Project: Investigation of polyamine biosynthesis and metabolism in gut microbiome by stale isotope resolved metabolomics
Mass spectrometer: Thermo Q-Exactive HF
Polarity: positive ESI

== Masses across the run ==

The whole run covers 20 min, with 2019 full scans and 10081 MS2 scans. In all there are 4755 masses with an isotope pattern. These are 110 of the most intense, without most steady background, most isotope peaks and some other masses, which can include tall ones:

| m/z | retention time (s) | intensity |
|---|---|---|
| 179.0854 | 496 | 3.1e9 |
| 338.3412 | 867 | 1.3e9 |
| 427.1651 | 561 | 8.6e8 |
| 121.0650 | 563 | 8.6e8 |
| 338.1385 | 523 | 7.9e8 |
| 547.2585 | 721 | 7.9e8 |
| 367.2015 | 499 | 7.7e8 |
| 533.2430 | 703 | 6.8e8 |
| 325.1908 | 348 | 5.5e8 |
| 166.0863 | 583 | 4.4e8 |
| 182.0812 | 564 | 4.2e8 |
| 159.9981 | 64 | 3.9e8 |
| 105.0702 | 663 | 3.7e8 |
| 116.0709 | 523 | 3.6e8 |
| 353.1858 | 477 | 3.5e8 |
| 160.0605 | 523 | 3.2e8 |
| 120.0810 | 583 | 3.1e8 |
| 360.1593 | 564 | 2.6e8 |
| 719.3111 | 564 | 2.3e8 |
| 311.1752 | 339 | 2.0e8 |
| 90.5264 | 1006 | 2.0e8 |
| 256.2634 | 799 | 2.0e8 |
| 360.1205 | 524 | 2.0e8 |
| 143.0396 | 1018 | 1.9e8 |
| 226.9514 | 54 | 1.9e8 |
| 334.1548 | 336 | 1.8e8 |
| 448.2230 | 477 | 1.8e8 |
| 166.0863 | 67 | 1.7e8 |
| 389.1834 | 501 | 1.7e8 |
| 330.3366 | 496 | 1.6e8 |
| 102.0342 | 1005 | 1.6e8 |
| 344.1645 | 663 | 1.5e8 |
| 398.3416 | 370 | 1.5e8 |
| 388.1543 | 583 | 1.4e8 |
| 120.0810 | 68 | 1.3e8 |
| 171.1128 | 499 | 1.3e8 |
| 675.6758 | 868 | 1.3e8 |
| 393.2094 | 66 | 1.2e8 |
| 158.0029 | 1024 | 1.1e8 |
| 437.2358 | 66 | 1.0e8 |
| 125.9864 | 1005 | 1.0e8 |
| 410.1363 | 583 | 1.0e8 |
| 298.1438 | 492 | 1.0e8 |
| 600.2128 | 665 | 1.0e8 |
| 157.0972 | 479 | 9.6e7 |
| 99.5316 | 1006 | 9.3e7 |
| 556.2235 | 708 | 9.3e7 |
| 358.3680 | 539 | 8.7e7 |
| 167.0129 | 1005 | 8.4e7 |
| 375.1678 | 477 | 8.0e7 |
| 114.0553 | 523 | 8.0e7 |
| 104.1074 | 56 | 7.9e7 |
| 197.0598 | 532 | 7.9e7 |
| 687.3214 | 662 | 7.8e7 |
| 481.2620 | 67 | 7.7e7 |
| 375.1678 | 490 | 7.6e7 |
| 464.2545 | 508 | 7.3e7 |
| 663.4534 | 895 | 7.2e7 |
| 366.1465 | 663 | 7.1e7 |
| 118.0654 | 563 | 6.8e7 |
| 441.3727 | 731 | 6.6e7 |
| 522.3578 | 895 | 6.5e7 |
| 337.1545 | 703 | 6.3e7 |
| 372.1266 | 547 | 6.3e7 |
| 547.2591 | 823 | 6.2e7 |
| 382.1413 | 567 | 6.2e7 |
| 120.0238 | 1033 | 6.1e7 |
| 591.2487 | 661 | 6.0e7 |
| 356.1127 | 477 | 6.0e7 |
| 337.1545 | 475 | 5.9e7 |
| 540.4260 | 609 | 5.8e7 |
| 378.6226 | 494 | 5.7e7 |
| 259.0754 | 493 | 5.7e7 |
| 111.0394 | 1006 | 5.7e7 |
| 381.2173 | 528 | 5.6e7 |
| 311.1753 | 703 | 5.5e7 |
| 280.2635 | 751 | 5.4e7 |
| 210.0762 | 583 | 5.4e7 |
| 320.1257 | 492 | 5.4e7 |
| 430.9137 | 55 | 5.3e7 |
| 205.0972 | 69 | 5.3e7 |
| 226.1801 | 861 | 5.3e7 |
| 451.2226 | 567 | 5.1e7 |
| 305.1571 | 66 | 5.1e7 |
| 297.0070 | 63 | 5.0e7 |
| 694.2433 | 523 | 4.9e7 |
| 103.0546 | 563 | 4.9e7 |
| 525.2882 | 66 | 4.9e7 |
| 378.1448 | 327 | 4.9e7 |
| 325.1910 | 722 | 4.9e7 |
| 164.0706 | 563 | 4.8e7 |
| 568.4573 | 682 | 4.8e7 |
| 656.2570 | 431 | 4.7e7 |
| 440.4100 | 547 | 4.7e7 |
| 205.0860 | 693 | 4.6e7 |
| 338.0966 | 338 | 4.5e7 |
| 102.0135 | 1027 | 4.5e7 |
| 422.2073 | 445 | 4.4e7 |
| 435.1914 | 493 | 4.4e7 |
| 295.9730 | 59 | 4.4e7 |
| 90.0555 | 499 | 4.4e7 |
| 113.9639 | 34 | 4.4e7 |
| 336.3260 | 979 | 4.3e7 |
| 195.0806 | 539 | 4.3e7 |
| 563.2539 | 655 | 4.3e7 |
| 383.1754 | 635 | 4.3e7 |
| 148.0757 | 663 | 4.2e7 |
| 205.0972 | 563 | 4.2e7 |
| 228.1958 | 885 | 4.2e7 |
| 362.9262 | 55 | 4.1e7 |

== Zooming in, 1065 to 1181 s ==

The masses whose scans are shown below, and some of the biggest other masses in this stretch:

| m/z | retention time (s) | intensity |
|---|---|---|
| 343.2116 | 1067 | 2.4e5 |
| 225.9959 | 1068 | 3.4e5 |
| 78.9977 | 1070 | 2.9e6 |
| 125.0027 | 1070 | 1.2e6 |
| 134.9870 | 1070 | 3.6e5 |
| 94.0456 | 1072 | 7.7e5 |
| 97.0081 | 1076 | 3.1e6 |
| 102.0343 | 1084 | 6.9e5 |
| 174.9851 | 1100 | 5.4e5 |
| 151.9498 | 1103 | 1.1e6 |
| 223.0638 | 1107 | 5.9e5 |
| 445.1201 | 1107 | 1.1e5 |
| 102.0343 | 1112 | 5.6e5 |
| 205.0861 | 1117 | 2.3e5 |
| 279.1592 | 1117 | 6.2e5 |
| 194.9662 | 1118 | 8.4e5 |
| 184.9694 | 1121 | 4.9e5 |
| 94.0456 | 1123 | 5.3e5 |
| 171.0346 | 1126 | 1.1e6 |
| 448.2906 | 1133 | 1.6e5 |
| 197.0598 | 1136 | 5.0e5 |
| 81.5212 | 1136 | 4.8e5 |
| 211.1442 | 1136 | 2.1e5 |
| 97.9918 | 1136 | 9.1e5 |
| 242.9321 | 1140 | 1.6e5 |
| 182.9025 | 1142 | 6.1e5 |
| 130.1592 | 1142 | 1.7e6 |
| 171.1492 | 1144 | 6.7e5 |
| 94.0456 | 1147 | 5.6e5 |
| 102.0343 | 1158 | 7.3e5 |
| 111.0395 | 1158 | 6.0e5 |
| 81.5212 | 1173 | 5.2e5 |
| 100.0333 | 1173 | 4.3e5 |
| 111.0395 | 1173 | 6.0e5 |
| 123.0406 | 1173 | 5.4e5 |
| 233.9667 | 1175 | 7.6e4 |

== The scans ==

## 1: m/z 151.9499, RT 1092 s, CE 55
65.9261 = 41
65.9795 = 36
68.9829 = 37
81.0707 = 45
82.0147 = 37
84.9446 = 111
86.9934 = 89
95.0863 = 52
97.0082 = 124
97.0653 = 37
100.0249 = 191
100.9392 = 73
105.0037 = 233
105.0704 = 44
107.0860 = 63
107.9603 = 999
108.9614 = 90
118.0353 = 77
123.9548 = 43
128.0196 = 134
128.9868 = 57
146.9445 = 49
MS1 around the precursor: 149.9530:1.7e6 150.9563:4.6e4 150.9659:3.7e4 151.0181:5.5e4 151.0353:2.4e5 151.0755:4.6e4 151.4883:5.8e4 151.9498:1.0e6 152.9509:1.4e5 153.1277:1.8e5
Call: Mass differences fit CO2 to 107.9603. No confident formula. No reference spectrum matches.

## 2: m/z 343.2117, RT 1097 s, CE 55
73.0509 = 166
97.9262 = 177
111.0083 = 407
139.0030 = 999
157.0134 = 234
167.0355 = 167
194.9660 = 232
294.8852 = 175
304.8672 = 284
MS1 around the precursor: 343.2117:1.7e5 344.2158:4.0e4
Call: The ion is C18H31O6+. Estimated probability 1.00.
Peak assignments:
111.0083: C5H3O3+
157.0134: C6H5O5+
167.0355: C8H7O4+

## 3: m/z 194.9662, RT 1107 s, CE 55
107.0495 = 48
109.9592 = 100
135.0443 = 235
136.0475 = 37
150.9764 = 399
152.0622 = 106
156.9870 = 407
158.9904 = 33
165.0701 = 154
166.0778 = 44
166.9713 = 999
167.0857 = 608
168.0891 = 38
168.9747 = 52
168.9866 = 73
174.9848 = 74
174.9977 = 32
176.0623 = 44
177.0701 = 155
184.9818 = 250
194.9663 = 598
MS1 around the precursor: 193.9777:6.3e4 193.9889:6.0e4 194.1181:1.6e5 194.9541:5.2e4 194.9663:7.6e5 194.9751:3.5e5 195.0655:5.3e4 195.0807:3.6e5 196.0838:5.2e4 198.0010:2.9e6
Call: Mass differences fit CO to 166.9713, CO2 to 150.9764. No confident formula. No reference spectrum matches. The spectrum may be mixed.

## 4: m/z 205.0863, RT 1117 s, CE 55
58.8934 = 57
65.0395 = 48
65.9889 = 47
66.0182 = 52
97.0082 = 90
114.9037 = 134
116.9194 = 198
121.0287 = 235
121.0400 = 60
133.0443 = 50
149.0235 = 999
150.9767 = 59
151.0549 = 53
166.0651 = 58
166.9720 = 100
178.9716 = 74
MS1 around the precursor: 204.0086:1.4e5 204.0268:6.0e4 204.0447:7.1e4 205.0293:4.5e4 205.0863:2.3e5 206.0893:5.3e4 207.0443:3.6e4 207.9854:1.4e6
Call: The ion is C12H13O3+. Estimated probability 0.96.
Structure candidates for C12H14O4 [M+H-H2O]+, most likely first:
13% Monobutyl phthalate, CCCCOC(=O)c1ccccc1C(=O)O
87% none of these
Peak assignments:
65.0395: C5H5+
121.0287: C7H5O2+ (loss of C5H8O)
149.0235: C8H5O3+ (loss of C4H8)
151.0549: C12H7+ (loss of 3 H2O)

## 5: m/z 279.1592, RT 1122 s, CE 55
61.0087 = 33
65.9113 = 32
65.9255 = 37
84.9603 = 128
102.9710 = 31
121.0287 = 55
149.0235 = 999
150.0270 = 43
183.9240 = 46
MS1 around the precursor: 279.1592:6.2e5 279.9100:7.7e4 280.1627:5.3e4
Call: Likely formula C16H22O4 ([M+H]+, ion C16H23O4+). Estimated probability 0.95.
Peak assignments:
121.0287: C7H5O2+
149.0235: C8H5O3+

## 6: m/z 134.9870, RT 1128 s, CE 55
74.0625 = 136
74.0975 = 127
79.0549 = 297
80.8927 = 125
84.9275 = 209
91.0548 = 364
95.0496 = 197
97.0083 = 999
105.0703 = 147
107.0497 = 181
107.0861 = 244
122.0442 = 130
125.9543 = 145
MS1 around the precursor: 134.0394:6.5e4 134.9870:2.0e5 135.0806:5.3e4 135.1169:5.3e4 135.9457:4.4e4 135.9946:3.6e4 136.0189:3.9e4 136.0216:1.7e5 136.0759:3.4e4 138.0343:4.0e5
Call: No confident formula. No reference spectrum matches.

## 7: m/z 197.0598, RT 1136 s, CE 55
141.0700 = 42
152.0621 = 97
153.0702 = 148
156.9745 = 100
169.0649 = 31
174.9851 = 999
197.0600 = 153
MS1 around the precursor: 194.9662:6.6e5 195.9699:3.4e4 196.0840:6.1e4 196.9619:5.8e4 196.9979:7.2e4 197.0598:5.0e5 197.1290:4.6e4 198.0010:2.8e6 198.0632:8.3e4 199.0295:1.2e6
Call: Likely formula C13H8O2 ([M+H]+, ion C13H9O2+). Much of the strong signal is not assigned to this ion.

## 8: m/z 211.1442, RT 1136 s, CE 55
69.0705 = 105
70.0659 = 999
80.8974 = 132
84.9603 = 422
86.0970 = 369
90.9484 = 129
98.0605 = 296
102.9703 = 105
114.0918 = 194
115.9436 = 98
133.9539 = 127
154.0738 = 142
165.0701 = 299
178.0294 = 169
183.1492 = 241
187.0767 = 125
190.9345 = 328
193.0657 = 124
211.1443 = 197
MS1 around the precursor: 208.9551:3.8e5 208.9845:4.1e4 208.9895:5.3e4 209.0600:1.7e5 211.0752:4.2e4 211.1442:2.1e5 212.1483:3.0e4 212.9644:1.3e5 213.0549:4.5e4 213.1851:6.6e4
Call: Likely formula C11H18N2O2 ([M+H]+, ion C11H19N2O2+). Estimated probability 0.73.
Peak assignments:
69.0705: C5H9+
70.0659: C4H8N+
86.0970: C5H12N+
98.0605: C5H8NO+
114.0918: C6H12NO+ (loss of C5H7NO)
154.0738: C7H10N2O2+•
183.1492: C10H19N2O+ (loss of CO)
211.1443: C11H19N2O2+ (precursor)

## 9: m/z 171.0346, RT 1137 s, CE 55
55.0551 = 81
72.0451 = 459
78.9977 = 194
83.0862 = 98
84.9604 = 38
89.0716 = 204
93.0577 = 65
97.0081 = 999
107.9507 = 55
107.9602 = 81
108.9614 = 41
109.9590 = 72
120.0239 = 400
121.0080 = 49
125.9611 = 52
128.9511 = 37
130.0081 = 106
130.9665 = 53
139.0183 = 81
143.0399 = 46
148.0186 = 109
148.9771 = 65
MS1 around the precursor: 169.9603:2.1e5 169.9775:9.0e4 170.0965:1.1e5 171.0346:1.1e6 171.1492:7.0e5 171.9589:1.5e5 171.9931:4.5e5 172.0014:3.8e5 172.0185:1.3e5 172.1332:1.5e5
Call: No confident formula. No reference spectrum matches.

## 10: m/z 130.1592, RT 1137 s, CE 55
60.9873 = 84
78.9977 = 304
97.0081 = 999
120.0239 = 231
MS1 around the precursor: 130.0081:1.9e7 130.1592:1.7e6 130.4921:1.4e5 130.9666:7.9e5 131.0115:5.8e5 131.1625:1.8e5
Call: Best ion formula, uncertain: C8H20N+. Much of the strong signal is not assigned to this ion. The spectrum may be mixed.

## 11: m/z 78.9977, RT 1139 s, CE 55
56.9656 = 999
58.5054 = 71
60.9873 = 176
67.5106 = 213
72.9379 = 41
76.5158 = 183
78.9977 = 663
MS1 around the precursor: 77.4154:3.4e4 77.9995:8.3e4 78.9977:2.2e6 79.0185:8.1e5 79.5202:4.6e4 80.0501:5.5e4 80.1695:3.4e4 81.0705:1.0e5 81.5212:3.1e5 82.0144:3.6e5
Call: Likely inorganic or metal-containing ion. Estimated probability 0.80.

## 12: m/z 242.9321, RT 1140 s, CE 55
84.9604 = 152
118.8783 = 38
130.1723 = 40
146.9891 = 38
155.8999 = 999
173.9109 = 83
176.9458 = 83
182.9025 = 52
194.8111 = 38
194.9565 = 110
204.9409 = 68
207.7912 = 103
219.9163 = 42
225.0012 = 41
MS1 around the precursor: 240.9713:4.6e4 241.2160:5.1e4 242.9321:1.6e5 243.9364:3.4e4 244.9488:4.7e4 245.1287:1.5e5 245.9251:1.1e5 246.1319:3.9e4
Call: Likely inorganic or metal-containing ion. Estimated probability 0.80.

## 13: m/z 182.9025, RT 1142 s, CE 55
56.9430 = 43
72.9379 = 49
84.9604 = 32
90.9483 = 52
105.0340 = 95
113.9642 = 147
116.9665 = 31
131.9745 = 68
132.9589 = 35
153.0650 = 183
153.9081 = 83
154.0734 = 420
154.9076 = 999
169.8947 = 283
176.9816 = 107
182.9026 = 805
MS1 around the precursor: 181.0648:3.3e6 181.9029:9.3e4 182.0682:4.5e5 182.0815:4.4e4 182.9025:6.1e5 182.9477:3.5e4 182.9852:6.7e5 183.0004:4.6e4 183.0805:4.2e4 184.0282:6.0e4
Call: Likely inorganic or metal-containing ion. Estimated probability 0.80. The spectrum may be mixed.

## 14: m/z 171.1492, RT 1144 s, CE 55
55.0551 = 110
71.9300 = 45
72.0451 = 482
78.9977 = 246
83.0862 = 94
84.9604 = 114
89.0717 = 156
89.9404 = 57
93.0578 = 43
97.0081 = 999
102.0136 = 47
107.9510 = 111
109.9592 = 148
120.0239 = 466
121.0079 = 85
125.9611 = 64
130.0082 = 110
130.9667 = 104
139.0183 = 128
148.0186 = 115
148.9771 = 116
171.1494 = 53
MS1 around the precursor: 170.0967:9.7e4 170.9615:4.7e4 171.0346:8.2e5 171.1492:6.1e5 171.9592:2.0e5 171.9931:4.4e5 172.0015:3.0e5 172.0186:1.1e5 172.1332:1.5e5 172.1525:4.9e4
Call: Best ion formula, uncertain: C9H19N2O+. Much of the strong signal is not assigned to this ion. The spectrum may be mixed.

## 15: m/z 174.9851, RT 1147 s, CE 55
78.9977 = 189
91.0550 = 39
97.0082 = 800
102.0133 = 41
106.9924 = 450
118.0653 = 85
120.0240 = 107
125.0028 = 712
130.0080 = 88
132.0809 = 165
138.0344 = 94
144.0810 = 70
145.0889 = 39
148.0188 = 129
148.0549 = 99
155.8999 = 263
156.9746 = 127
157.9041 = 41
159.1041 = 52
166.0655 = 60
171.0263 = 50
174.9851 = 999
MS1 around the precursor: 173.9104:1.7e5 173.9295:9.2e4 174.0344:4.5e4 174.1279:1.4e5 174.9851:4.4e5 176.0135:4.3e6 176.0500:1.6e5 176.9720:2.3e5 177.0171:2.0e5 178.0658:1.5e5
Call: Mass differences fit H2O to 156.9746. No confident formula. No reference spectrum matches.

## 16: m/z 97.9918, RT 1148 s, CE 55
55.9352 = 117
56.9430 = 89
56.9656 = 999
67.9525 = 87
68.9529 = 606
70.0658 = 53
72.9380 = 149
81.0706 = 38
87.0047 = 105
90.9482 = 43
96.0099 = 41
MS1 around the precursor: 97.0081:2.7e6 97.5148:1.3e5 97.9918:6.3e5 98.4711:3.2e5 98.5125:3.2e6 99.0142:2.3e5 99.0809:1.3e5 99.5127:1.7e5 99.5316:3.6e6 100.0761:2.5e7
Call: Likely inorganic or metal-containing ion. Estimated probability 0.80. The spectrum may be mixed.

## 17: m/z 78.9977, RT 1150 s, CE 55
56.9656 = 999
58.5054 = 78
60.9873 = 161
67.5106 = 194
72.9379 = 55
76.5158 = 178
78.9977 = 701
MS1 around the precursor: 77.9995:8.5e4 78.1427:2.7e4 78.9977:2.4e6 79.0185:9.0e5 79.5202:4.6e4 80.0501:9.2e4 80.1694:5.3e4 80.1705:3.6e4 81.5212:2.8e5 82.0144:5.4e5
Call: Likely inorganic or metal-containing ion. Estimated probability 0.80.

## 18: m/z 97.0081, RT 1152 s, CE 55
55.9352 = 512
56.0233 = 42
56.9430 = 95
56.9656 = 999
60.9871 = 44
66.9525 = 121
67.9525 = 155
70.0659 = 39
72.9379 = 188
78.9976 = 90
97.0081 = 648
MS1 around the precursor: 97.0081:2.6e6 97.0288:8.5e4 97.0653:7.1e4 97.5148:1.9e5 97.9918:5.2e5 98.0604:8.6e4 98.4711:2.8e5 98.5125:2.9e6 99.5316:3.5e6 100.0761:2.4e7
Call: Likely inorganic or metal-containing ion. Estimated probability 0.80.

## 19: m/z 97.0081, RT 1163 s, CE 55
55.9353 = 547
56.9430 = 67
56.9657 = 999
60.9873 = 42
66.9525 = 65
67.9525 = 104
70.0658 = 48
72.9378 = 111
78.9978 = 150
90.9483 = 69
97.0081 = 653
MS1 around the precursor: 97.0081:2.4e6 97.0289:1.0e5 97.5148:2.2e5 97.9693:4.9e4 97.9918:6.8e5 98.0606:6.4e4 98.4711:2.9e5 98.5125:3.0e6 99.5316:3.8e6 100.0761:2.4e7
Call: Likely inorganic or metal-containing ion. Estimated probability 0.80.

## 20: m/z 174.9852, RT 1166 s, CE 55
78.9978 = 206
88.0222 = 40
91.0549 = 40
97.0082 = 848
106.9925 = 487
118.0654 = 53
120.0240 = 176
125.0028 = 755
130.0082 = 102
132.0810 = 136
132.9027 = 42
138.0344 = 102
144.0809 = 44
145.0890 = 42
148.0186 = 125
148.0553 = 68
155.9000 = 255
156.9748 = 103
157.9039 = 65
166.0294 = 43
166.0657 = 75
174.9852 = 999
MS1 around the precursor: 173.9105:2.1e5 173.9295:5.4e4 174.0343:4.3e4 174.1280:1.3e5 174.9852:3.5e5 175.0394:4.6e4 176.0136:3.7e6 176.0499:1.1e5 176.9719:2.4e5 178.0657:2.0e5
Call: Mass differences fit H2O to 156.9748. No confident formula. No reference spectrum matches.

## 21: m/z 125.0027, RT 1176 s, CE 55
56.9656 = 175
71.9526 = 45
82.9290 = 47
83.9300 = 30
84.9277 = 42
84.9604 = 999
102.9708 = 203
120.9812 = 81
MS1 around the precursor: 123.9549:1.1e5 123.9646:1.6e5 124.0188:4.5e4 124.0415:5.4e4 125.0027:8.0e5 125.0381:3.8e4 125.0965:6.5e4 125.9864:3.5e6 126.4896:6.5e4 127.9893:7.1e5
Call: Likely inorganic or metal-containing ion. Estimated probability 0.80.

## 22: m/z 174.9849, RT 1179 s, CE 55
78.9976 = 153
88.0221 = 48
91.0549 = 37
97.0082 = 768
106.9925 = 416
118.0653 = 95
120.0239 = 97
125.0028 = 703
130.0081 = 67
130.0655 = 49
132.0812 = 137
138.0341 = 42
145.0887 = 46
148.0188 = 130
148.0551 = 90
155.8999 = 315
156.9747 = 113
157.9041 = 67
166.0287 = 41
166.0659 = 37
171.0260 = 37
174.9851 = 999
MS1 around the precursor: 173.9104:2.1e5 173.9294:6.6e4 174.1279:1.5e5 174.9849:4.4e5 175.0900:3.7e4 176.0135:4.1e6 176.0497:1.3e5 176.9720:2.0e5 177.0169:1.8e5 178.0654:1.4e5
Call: Mass differences fit H2O to 156.9747. No confident formula. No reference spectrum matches.

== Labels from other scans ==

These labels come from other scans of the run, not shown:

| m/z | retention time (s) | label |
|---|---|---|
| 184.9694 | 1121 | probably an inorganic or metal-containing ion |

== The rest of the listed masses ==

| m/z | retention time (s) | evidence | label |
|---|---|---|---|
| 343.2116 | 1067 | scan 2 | C18H31O6+ |
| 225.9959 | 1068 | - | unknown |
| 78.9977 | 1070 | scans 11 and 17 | probably an inorganic or metal-containing ion |
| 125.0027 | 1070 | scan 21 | probably an inorganic or metal-containing ion |
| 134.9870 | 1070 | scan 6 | unknown |
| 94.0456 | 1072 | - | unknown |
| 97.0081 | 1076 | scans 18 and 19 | probably an inorganic or metal-containing ion |
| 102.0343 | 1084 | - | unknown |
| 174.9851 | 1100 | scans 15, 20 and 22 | unknown |
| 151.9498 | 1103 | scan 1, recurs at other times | unknown (perhaps background, or a peak's tail) |
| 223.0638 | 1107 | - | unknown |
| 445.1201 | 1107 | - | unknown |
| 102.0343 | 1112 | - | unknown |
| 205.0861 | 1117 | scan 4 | C12H13O3+ |
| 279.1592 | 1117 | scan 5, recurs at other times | probably C16H22O4 [M+H]+ (perhaps background, or a peak's tail) |
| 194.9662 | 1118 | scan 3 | unknown |
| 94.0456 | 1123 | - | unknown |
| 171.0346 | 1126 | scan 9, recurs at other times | unknown (perhaps background, or a peak's tail) |
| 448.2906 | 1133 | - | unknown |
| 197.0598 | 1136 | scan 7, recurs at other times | probably C13H8O2 [M+H]+ (the spectrum may be mixed) (perhaps background, or a peak's tail) |
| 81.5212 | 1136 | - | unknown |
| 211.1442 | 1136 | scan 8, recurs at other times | probably C11H18N2O2 [M+H]+ (perhaps background, or a peak's tail) |
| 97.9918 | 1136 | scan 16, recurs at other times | probably an inorganic or metal-containing ion (perhaps background, or a peak's tail) |
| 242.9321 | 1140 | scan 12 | probably an inorganic or metal-containing ion |
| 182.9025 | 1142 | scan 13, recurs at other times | probably an inorganic or metal-containing ion (perhaps background, or a peak's tail) |
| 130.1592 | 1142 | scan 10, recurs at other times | tentatively C8H20N+ (the spectrum may be mixed) (perhaps background, or a peak's tail) |
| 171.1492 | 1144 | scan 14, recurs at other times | tentatively C9H19N2O+ (the spectrum may be mixed) (perhaps background, or a peak's tail) |
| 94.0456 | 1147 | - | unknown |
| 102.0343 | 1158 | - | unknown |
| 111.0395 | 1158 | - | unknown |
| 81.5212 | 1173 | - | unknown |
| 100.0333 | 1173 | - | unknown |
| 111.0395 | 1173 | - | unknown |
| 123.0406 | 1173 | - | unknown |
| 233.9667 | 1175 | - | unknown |